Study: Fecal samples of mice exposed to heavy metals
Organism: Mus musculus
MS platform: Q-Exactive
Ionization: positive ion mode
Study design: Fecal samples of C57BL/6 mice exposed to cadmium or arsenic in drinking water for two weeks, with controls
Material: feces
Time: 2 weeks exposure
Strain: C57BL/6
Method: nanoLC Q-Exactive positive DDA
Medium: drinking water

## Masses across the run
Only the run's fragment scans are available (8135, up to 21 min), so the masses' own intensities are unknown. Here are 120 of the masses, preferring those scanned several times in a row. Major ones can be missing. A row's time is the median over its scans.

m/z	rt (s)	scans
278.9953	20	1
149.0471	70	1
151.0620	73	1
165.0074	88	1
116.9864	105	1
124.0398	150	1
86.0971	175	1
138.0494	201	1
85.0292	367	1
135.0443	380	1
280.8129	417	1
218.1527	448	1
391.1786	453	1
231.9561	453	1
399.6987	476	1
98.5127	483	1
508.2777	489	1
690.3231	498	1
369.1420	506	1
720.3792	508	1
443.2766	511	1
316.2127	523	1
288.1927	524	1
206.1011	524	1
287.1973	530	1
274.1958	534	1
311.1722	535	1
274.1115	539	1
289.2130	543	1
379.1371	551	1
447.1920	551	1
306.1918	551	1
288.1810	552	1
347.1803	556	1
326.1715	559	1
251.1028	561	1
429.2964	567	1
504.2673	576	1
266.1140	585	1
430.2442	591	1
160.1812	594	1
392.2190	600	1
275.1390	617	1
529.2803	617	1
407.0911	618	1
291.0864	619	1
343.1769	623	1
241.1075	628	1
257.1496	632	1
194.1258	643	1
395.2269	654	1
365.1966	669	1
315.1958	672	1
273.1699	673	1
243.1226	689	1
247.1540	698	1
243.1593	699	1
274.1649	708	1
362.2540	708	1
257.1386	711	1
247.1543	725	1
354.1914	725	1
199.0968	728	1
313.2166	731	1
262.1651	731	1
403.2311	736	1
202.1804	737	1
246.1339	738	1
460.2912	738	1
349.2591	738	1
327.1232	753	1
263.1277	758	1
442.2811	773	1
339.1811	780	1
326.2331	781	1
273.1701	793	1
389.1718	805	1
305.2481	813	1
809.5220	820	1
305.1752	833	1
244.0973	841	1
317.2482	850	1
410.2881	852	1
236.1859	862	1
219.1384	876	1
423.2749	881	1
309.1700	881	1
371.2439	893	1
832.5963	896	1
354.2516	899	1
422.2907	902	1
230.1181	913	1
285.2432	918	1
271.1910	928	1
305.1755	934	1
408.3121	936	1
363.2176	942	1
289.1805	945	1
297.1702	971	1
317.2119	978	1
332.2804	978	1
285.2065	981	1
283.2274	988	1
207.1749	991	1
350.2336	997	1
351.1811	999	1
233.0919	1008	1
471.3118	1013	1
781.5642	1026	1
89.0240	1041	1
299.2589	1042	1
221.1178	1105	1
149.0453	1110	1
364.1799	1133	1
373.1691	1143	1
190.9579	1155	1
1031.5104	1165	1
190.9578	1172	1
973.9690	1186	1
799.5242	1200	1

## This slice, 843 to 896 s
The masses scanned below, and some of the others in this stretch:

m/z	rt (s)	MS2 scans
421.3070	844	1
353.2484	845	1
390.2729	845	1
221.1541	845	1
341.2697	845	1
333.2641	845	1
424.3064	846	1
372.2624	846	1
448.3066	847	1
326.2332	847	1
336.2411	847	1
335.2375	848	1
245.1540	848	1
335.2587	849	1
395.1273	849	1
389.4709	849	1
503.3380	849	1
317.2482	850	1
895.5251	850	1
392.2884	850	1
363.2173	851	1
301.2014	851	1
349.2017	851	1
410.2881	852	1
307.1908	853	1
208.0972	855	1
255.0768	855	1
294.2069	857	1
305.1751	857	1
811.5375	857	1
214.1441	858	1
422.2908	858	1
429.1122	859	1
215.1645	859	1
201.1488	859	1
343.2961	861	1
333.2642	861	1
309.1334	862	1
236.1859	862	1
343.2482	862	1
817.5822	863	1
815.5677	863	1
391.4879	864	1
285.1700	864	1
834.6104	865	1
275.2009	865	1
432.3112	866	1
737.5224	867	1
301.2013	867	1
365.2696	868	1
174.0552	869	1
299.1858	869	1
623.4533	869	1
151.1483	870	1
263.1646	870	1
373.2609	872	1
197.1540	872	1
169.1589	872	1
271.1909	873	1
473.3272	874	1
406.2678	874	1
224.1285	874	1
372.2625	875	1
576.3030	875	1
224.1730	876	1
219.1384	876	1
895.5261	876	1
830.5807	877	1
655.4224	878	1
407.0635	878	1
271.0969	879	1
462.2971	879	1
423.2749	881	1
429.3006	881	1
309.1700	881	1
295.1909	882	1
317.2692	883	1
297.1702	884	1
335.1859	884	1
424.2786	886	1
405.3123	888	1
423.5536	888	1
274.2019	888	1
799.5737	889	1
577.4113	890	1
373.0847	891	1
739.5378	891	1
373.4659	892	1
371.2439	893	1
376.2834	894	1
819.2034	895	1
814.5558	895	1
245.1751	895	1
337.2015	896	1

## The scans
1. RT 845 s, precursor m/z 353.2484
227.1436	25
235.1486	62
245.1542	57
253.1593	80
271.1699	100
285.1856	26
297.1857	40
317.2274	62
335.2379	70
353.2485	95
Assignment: Composition C24H33O2+; not identified further. Estimated probability 0.99.
Peak assignments: 353.2485 C24H33O2+ (precursor); 335.2379 C24H31O+ (loss of H2O); 317.2274 C24H29+ (loss of 2 H2O); 297.1857 C20H25O2+ (loss of C4H8); 285.1856 C19H25O2+ (loss of C5H8); 271.1699 C18H23O2+ (loss of C6H10); 253.1593 C18H21O+ (loss of C6H12O); 245.1542 C16H21O2+ (loss of C8H12); 235.1486 C18H19+ (loss of C6H14O2); 227.1436 C16H19O+ (loss of C8H14O)

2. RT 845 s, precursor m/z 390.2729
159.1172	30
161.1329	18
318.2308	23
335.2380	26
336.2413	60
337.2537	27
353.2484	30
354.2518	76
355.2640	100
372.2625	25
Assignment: Composition C24H37O4+; not identified further. The selected precursor is its M+1 isotope peak.

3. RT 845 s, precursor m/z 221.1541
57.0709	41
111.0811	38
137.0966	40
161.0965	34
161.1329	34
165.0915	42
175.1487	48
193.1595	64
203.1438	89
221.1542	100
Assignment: C14H21O2+; most likely C14H20O2 as [M+H]+. No structure assigned. Estimated probability 0.88.
Peak assignments: 221.1542 C14H21O2+ (precursor); 203.1438 C14H19O+ (loss of H2O); 193.1595 C13H21O+ (loss of CO); 175.1487 C13H19+ (loss of CH2O2); 165.0915 C10H13O2+ (loss of C4H8); 161.1329 C12H17+ (loss of C2H4O2); 161.0965 C11H13O+ (loss of C3H8O); 137.0966 C9H13O+ (loss of C5H8O); 111.0811 C7H11O+ (loss of C7H10O); 57.0709 C4H9+ (loss of C10H12O2)

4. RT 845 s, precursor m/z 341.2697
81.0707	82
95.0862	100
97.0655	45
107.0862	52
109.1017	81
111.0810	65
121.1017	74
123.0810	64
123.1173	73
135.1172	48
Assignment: Composition C20H37O4+; not identified further. Estimated probability 1.00.
Peak assignments: 135.1172 C10H15+; 123.1173 C9H15+; 123.0810 C8H11O+; 121.1017 C9H13+; 111.0810 C7H11O+; 109.1017 C8H13+; 107.0862 C8H11+; 97.0655 C6H9O+; 95.0862 C7H11+; 81.0707 C6H9+

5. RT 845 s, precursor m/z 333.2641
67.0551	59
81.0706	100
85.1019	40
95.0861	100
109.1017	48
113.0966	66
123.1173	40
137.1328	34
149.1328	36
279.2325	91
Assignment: C18H37O5+; most likely C18H36O5 as [M+H]+. No structure assigned. Estimated probability 0.98.
Ranked candidates for C18H36O5 [M+H]+: 0.05 CCCCCC(O)C(O)CC(O)CCCCCCCCC(=O)O (in silico); 0.04 9,10,13-trihydroxystearic acid, CCCCCC(O)CCC(O)C(O)CCCCCCCC(=O)O; 0.03 9,12,13-trihydroxyoctadecanoic acid, CCCCCC(O)C(O)CCC(O)CCCCCCCC(=O)O (in silico); 0.88 not listed
Peak assignments: 279.2325 C18H31O2+ (loss of 3 H2O); 149.1328 C11H17+; 137.1328 C10H17+; 123.1173 C9H15+; 113.0966 C7H13O+; 109.1017 C8H13+; 95.0861 C7H11+; 85.1019 C6H13+; 81.0706 C6H9+; 67.0551 C5H7+

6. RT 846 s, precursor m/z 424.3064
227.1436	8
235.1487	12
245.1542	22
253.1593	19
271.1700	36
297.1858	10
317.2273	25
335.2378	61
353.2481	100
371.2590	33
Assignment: Tentatively 7-Ketodeoxycholic acid, CC(CCC(=O)O)C1CCC2C3C(=O)CC4CC(O)CCC4(C)C3CC(O)C12C (C24H38O5, [M+NH4]+). Estimated probability 0.66.
Ranked candidates for C24H38O5 [M+NH4]+: 0.66 7-Ketodeoxycholic acid, CC(CCC(=O)O)C1CCC2C3C(=O)CC4CC(O)CCC4(C)C3CC(O)C12C; 0.34 not listed
Peak assignments: 371.2590 C24H35O3+ (loss of 2 H2O + NH3); 353.2481 C24H33O2+; 335.2378 C24H31O+; 227.1436 C16H19O+

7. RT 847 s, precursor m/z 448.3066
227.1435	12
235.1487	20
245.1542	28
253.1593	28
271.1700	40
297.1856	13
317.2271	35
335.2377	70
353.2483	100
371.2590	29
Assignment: Tentative composition C26H42NO5+. Estimated probability 0.79.
Peak assignments: 371.2590 C24H35O3+ (loss of C2H7NO2); 353.2483 C24H33O2+; 335.2377 C24H31O+; 317.2271 C24H29+; 271.1700 C18H23O2+ (loss of C8H19NO3); 245.1542 C16H21O2+; 235.1487 C18H19+; 227.1435 C16H19O+

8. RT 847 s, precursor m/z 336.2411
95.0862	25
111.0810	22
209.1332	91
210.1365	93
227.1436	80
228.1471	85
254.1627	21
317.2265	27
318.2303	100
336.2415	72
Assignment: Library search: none. No confident formula. Losses from the precursor: H2O to 318.2303. Small ions: 111.0810 C7H11O+, 95.0862 C7H11+.

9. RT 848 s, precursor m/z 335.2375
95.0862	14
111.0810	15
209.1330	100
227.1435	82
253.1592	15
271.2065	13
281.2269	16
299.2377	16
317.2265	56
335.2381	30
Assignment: Tentative composition C24H31O+. Estimated probability 0.85.
Peak assignments: 335.2381 C24H31O+ (precursor); 317.2265 C24H29+ (loss of H2O); 281.2269 C21H29+ (loss of C3H2O); 271.2065 C19H27O+ (loss of C5H4); 253.1592 C18H21O+ (loss of C6H10); 227.1435 C16H19O+ (loss of C8H12); 209.1330 C16H17+ (loss of C8H14O); 111.0810 C7H11O+; 95.0862 C7H11+

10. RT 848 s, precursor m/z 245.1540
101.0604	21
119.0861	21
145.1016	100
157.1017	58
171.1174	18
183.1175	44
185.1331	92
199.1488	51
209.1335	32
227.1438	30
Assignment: Composition C16H21O2+; not identified further. Estimated probability 0.99.
Peak assignments: 227.1438 C16H19O+ (loss of H2O); 209.1335 C16H17+ (loss of 2 H2O); 199.1488 C15H19+ (loss of CH2O2); 185.1331 C14H17+ (loss of C2H4O2); 183.1175 C14H15+ (loss of C2H6O2); 171.1174 C13H15+ (loss of C3H6O2); 157.1017 C12H13+ (loss of C4H8O2); 145.1016 C11H13+ (loss of C5H8O2); 119.0861 C9H11+ (loss of C7H10O2); 101.0604 C5H9O2+ (loss of C11H12)

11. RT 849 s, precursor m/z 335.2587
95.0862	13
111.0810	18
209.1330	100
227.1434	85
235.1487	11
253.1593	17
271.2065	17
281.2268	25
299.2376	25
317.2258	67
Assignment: C21H35O3+; most likely C21H34O3 as [M+H]+. No structure assigned. Some main peaks are unassigned, so the spectrum may be mixed.

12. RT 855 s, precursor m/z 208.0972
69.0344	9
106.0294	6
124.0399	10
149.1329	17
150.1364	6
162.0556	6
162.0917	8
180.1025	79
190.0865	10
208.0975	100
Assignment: C11H14NO3+; most likely C11H13NO3 as [M+H]+. No structure assigned. Estimated probability 0.80.
Peak assignments: 208.0975 C11H14NO3+ (precursor); 190.0865 C11H12NO2+ (loss of H2O); 180.1025 C10H14NO2+ (loss of CO); 162.0917 C10H12NO+ (loss of CH2O2); 162.0556 C9H8NO2+ (loss of C2H6O); 124.0399 C6H6NO2+ (loss of C5H8O); 106.0294 C6H4NO+ (loss of C5H10O2); 69.0344 C4H5O+ (loss of C7H9NO2)

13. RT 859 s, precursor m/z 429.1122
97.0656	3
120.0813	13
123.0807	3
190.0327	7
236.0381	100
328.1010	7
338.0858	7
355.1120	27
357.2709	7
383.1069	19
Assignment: C21H21N2O6S+; most likely C21H20N2O6S as [M+H]+. No structure assigned. Estimated probability 0.95.
Peak assignments: 383.1069 C20H19N2O4S+ (loss of CH2O2); 355.1120 C19H19N2O3S+ (loss of C2H2O3); 338.0858 C19H16NO3S+ (loss of C2H5NO3); 328.1010 C18H18NO3S+ (loss of C3H3NO3); 236.0381 C11H10NO3S+ (loss of C10H11NO3); 190.0327 C10H8NOS+; 120.0813 C8H10N+

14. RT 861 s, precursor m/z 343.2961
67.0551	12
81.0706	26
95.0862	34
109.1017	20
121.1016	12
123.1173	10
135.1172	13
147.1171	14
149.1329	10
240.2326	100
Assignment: Composition C19H39N2O3+; not identified further. Estimated probability 1.00.
Peak assignments: 240.2326 C15H30NO+ (loss of C4H9NO2); 149.1329 C11H17+; 147.1171 C11H15+; 135.1172 C10H15+; 123.1173 C9H15+; 121.1016 C9H13+; 109.1017 C8H13+; 95.0862 C7H11+; 81.0706 C6H9+; 67.0551 C5H7+

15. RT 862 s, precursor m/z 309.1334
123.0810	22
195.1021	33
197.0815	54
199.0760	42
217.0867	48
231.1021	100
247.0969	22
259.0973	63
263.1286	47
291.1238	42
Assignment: C16H21O6+; most likely C16H20O6 as [M+H]+. No structure assigned. Estimated probability 0.83.
Ranked candidates for C16H20O6 [M+H]+: 0.10 COC1=C(OC)C(=O)C(CC=C(C)CCC(=O)O)=C(C)C1=O; 0.07 COC1=C(OC)C(=O)C(CCC2(C)CCC(=O)O2)=C(C)C1=O; 0.05 COCC12C(=O)C(OC)=CC(=O)C1CC=C(C)C2CC(=O)O; 0.78 not listed
Peak assignments: 291.1238 C16H19O5+ (loss of H2O); 263.1286 C15H19O4+ (loss of CH2O2); 259.0973 C15H15O4+; 247.0969 C14H15O4+ (loss of C2H6O2); 231.1021 C14H15O3+ (loss of C2H6O3); 217.0867 C13H13O3+ (loss of C3H8O3); 199.0760 C13H11O2+; 197.0815 C10H13O4+ (loss of C6H8O2); 195.1021 C11H15O3+ (loss of C5H6O3); 123.0810 C8H11O+ (loss of C8H10O5)

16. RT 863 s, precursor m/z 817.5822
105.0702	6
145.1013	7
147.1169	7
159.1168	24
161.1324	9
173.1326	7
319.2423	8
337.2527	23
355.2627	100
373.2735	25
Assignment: Composition C48H81O10+; not identified further.

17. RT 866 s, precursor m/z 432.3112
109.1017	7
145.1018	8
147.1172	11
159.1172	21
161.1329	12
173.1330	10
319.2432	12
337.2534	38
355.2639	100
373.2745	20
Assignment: Tentative composition C26H42NO4+. Another ion of the same compound would help confirm this. Estimated probability 0.81.
Peak assignments: 373.2745 C24H37O3+ (loss of C2H5NO); 355.2639 C24H35O2+ (loss of C2H7NO2); 337.2534 C24H33O+; 319.2432 C24H31+; 173.1330 C13H17+; 161.1329 C12H17+; 159.1172 C12H15+; 147.1172 C11H15+; 145.1018 C11H13+; 109.1017 C8H13+

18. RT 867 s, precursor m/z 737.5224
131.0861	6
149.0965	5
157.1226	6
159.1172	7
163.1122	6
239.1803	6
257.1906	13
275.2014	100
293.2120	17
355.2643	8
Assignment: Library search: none. Tentative formulas, best first: C42H73O10+ 0.76. If right, neutral C42H72O10, [M+H]+. Under C42H73O10+: fragments: 355.2643 C24H35O2+, 293.2120 C18H29O3+, 275.2014 C18H27O2+, 257.1906 C18H25O+, 239.1803 C18H23+, 163.1122 C11H15O+, 159.1172 C12H15+, 157.1226 C9H17O2+, 149.0965 C10H13O+, 131.0861 C10H11+.

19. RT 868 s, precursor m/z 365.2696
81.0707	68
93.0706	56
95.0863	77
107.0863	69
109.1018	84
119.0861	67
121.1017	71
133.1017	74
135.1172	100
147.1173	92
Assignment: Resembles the [M+H]+ spectrum of 5-(1,2,4a,5-tetramethyl-7-oxo-3,4,8,8a-tetrahydro-2H-naphthalen-1-yl)-3-methylpentanoic acid (CC1=CC(=O)CC2C1(C)CCC(C)C2(C)CCC(C)CC(=O)O, m/z 321.2424); the precursor differs by +C2H4O. 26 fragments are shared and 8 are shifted. That gives C22H36O4 ([M+H]+). The scaffold is a hypothesis.
Peak assignments: 147.1173 C11H15+; 135.1172 C10H15+; 133.1017 C10H13+; 121.1017 C9H13+; 119.0861 C9H11+; 109.1018 C8H13+; 107.0863 C8H11+; 95.0863 C7H11+; 93.0706 C7H9+; 81.0707 C6H9+

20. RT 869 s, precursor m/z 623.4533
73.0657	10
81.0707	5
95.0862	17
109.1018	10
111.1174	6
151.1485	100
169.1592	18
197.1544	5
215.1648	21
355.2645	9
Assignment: C36H63O8+; most likely C36H62O8 as [M+H]+. No structure assigned. Estimated probability 0.71.
Peak assignments: 215.1648 C12H23O3+; 197.1544 C12H21O2+; 169.1592 C11H21O+; 151.1485 C11H19+; 111.1174 C8H15+; 109.1018 C8H13+; 95.0862 C7H11+; 81.0707 C6H9+; 73.0657 C4H9O+

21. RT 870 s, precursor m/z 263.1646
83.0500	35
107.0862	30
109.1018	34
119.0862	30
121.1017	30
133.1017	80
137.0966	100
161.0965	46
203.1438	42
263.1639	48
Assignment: Level 3: related to the [M+H-H2O]+ ion of Walleminone, C=C1CC(O)C(O)C(C)C(=O)CC2C1CC2(C)C, with +CO (+27.9949 Da). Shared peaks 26, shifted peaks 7. Ion formula C16H23O3+. The formula is firmer than the structure.
Peak assignments: 263.1639 C16H23O3+ (precursor); 203.1438 C14H19O+ (loss of C2H4O2); 161.0965 C11H13O+ (loss of C5H10O2); 137.0966 C9H13O+ (loss of C7H10O2); 133.1017 C10H13+ (loss of C6H10O3); 121.1017 C9H13+ (loss of C7H10O3); 119.0862 C9H11+ (loss of C7H12O3); 109.1018 C8H13+ (loss of C8H10O3); 107.0862 C8H11+ (loss of C8H12O3); 83.0500 C5H7O+ (loss of C11H16O2)

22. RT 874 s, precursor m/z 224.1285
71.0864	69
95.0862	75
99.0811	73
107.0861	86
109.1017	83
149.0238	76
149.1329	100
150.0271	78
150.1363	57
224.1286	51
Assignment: Tentative composition C12H18NO3+. Estimated probability 0.81.
Peak assignments: 224.1286 C12H18NO3+ (precursor); 149.1329 C11H17+ (loss of CHNO3); 109.1017 C8H13+ (loss of C4H5NO3); 107.0861 C8H11+ (loss of C4H7NO3); 99.0811 C6H11O+ (loss of C6H7NO2); 95.0862 C7H11+ (loss of C5H7NO3); 71.0864 C5H11+ (loss of C7H7NO3)

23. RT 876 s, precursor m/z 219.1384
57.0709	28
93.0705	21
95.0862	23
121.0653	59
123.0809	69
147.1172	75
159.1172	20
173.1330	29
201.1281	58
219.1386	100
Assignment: Composition C14H19O2+; not identified further. Estimated probability 1.00.
Peak assignments: 219.1386 C14H19O2+ (precursor); 201.1281 C14H17O+ (loss of H2O); 173.1330 C13H17+ (loss of CH2O2); 159.1172 C12H15+ (loss of C2H4O2); 147.1172 C11H15+ (loss of C3H4O2); 123.0809 C8H11O+ (loss of C6H8O); 121.0653 C8H9O+ (loss of C6H10O); 95.0862 C7H11+ (loss of C7H8O2); 93.0705 C7H9+ (loss of C7H10O2); 57.0709 C4H9+ (loss of C10H10O2)

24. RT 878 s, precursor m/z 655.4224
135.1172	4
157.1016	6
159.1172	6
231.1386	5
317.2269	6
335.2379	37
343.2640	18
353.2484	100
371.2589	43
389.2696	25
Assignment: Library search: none. Tentative formulas, best first: C39H59O8+ 0.70. If right, neutral C39H58O8, [M+H]+. Under C39H59O8+: peaks explained: 389.2696 C24H37O4+, 371.2589 C24H35O3+, 353.2484 C24H33O2+, 343.2640 C23H35O2+, 335.2379 C24H31O+, 317.2269 C24H29+, 231.1386 C15H19O2+, 159.1172 C12H15+, 157.1016 C12H13+, 135.1172 C10H15+.

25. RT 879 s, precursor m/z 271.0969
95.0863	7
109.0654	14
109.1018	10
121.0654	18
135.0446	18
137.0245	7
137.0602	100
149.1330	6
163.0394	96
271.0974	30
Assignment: [M+H]+ of C16H14O4; a weak lead is sativanone, COc1ccc(C2COc3cc(O)ccc3C2=O)cc1 or something close to it. Estimated probability 0.51.
Ranked candidates for C16H14O4 [M+H]+: 0.22 sativanone, COc1ccc(C2COc3cc(O)ccc3C2=O)cc1; 0.78 not listed
Peak assignments: 271.0974 C16H15O4+ (precursor); 163.0394 C9H7O3+ (loss of C7H8O); 137.0602 C8H9O2+ (loss of C8H6O2); 137.0245 C7H5O3+ (loss of C9H10O); 135.0446 C8H7O2+ (loss of C8H8O2); 121.0654 C8H9O+ (loss of C8H6O3); 109.0654 C7H9O+ (loss of C9H6O3)

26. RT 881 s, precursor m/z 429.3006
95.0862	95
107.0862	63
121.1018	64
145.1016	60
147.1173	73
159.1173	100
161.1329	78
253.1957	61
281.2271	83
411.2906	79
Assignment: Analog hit: Hecogenin | CC1CCC2(OC1)OC1CC3C4CCC5CC(O)CCC5(C)C4CC(=O)C3(C)C1C2C | [M+H]+ | delta -2.0157 | -H2. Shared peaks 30, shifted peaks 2. Likely C27H40O4, observed as [M+H]+. The formula is firmer than the structure.
Peak assignments: 411.2906 C27H39O3+ (loss of H2O); 281.2271 C21H29+ (loss of C6H12O4); 161.1329 C12H17+; 159.1173 C12H15+; 147.1173 C11H15+; 145.1016 C11H13+; 121.1018 C9H13+; 107.0862 C8H11+; 95.0862 C7H11+

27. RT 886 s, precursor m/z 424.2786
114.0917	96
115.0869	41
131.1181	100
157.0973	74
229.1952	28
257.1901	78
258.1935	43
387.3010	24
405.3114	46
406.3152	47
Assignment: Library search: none. No confident formula. Small ions: 115.0869 C5H11N2O+.

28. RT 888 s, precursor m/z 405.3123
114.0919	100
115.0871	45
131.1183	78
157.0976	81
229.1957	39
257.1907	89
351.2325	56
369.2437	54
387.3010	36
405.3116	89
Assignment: Tentative composition C24H41N2O3+. Estimated probability 0.59.
Peak assignments: 405.3116 C24H41N2O3+ (precursor); 387.3010 C24H39N2O2+ (loss of H2O); 257.1907 C18H25O+ (loss of C6H16N2O2); 229.1957 C17H25+ (loss of C7H16N2O3); 157.0976 C7H13N2O2+; 131.1183 C6H15N2O+; 115.0871 C5H11N2O+; 114.0919 C6H12NO+

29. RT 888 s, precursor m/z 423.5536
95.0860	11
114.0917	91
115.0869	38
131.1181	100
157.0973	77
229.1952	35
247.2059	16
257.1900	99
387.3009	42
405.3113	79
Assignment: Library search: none. No confident formula. Small ions: 115.0869 C5H11N2O+, 95.0860 C7H11+.

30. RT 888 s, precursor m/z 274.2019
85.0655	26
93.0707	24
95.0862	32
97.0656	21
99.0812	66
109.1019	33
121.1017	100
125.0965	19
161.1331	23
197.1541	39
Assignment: C14H28NO4+; most likely C14H24O4 as [M+NH4]+. No structure assigned. Estimated probability 0.82.
Peak assignments: 197.1541 C12H21O2+ (loss of C2H7NO2); 161.1331 C12H17+; 125.0965 C8H13O+ (loss of C6H15NO3); 121.1017 C9H13+; 109.1019 C8H13+ (loss of C6H15NO4); 99.0812 C6H11O+ (loss of C8H17NO3); 97.0656 C6H9O+ (loss of C8H19NO3); 95.0862 C7H11+ (loss of C7H17NO4); 93.0707 C7H9+; 85.0655 C5H9O+ (loss of C9H19NO3)

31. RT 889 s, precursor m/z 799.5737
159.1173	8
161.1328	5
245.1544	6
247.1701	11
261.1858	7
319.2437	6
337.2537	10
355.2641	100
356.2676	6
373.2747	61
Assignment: Tentative composition C48H79O9+. Another ion of the same compound would help confirm this. Estimated probability 0.83.
Peak assignments: 373.2747 C24H37O3+; 355.2641 C24H35O2+; 337.2537 C24H33O+; 319.2437 C24H31+; 261.1858 C17H25O2+; 247.1701 C16H23O2+; 245.1544 C16H21O2+; 161.1328 C12H17+; 159.1173 C12H15+

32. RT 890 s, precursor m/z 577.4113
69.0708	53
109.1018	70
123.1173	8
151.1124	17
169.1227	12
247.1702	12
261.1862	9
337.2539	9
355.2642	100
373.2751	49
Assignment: C34H57O7+; most likely C34H56O7 as [M+H]+. No structure assigned. Estimated probability 0.96. Likely class: Steroids and steroid derivatives.
Peak assignments: 373.2751 C24H37O3+; 355.2642 C24H35O2+; 261.1862 C17H25O2+; 247.1702 C16H23O2+; 169.1227 C10H17O2+; 151.1124 C10H15O+; 123.1173 C9H15+; 109.1018 C8H13+; 69.0708 C5H9+

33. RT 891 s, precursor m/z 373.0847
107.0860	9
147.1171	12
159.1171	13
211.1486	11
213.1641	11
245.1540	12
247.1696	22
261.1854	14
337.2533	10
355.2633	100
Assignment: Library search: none. No confident formula. Small ions: 159.1171 C12H15+, 147.1171 C11H15+, 107.0860 C8H11+.

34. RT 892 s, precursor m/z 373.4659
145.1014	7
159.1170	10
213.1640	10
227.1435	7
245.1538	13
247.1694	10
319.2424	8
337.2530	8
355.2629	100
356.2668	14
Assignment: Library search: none. No confident formula. Small ions: 159.1170 C12H15+, 145.1014 C11H13+.

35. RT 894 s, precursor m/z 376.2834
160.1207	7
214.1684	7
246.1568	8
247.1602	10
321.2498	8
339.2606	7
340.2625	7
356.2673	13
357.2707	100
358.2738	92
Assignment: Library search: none. No confident formula. Losses from the precursor: H2O to 358.2738.

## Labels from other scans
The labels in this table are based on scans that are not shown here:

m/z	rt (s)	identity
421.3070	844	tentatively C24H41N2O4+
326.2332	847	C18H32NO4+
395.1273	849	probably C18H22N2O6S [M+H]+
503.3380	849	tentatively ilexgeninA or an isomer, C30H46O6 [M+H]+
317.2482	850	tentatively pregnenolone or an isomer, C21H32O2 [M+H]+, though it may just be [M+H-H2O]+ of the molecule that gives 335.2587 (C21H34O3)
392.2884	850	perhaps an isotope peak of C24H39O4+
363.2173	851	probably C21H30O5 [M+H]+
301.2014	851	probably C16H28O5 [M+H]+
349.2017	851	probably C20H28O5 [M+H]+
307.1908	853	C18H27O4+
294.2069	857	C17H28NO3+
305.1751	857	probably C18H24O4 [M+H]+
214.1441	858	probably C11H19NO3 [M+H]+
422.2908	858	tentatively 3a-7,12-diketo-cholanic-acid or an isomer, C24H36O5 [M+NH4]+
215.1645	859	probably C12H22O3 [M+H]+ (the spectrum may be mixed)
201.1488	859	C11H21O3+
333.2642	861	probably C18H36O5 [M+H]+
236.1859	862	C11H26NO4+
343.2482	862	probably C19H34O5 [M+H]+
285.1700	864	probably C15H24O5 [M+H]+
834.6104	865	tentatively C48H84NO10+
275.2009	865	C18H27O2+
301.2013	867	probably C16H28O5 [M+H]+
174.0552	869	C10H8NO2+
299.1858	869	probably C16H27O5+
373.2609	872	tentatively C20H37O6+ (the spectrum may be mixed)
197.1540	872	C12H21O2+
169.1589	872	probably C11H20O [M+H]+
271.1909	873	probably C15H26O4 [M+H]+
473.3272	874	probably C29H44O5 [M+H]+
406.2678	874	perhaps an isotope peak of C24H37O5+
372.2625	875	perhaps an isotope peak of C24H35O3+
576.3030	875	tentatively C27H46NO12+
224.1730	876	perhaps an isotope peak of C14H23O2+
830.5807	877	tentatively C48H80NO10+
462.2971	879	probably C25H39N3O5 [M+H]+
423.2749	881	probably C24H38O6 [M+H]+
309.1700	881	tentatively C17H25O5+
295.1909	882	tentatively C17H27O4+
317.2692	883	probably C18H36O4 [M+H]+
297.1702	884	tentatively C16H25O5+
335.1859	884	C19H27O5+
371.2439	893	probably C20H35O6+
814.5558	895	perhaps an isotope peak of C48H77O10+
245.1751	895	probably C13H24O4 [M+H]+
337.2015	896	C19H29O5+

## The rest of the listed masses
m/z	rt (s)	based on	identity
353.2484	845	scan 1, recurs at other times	C24H33O2+ (perhaps background, or a peak's tail)
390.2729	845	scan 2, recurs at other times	perhaps an isotope peak of C24H37O4+ (perhaps background, or a peak's tail)
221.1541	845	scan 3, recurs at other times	probably C14H20O2 [M+H]+ (perhaps background, or a peak's tail)
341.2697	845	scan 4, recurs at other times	C20H37O4+ (perhaps background, or a peak's tail)
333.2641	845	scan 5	probably C18H36O5 [M+H]+
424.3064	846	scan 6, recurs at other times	tentatively 7-Ketodeoxycholic acid, C24H38O5 [M+NH4]+ (perhaps background, or a peak's tail)
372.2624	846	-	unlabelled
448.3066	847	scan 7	tentatively C26H42NO5+
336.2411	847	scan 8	unlabelled
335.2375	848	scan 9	tentatively C24H31O+
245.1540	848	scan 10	C16H21O2+
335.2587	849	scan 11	probably C21H34O3 [M+H]+ (the spectrum may be mixed)
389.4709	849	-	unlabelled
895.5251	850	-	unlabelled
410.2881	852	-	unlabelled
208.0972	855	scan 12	probably C11H13NO3 [M+H]+
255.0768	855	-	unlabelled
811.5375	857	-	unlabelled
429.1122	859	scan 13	probably C21H20N2O6S [M+H]+
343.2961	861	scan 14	C19H39N2O3+
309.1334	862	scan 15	probably C16H20O6 [M+H]+
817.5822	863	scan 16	probably C48H81O10+
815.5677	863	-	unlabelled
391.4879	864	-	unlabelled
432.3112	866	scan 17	tentatively C26H42NO4+
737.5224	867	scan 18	unlabelled
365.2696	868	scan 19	probably C22H36O4 [M+H]+
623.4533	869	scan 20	probably C36H62O8 [M+H]+
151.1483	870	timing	probably [M+H-H2O]+ of the molecule that gives 169.1589 (C11H20O)
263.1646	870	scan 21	C16H23O3+
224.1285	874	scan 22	tentatively C12H18NO3+
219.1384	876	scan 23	C14H19O2+
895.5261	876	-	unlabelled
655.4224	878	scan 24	unlabelled
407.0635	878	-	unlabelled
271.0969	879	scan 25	tentatively sativanone or an isomer, C16H14O4 [M+H]+
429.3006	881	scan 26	probably C27H40O4 [M+H]+
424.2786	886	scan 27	unlabelled
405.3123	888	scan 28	tentatively C24H41N2O3+
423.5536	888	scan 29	unlabelled
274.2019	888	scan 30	probably C14H24O4 [M+NH4]+
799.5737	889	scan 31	tentatively C48H79O9+
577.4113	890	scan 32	probably C34H56O7 [M+H]+
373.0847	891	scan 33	unlabelled
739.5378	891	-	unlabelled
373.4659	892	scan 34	unlabelled
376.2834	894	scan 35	unlabelled
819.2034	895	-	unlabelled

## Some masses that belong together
- At 872 s, 2 masses probably come from one molecule, C11H20O: 169.1589 [M+H]+ and 151.1483 [M+H-H2O]+.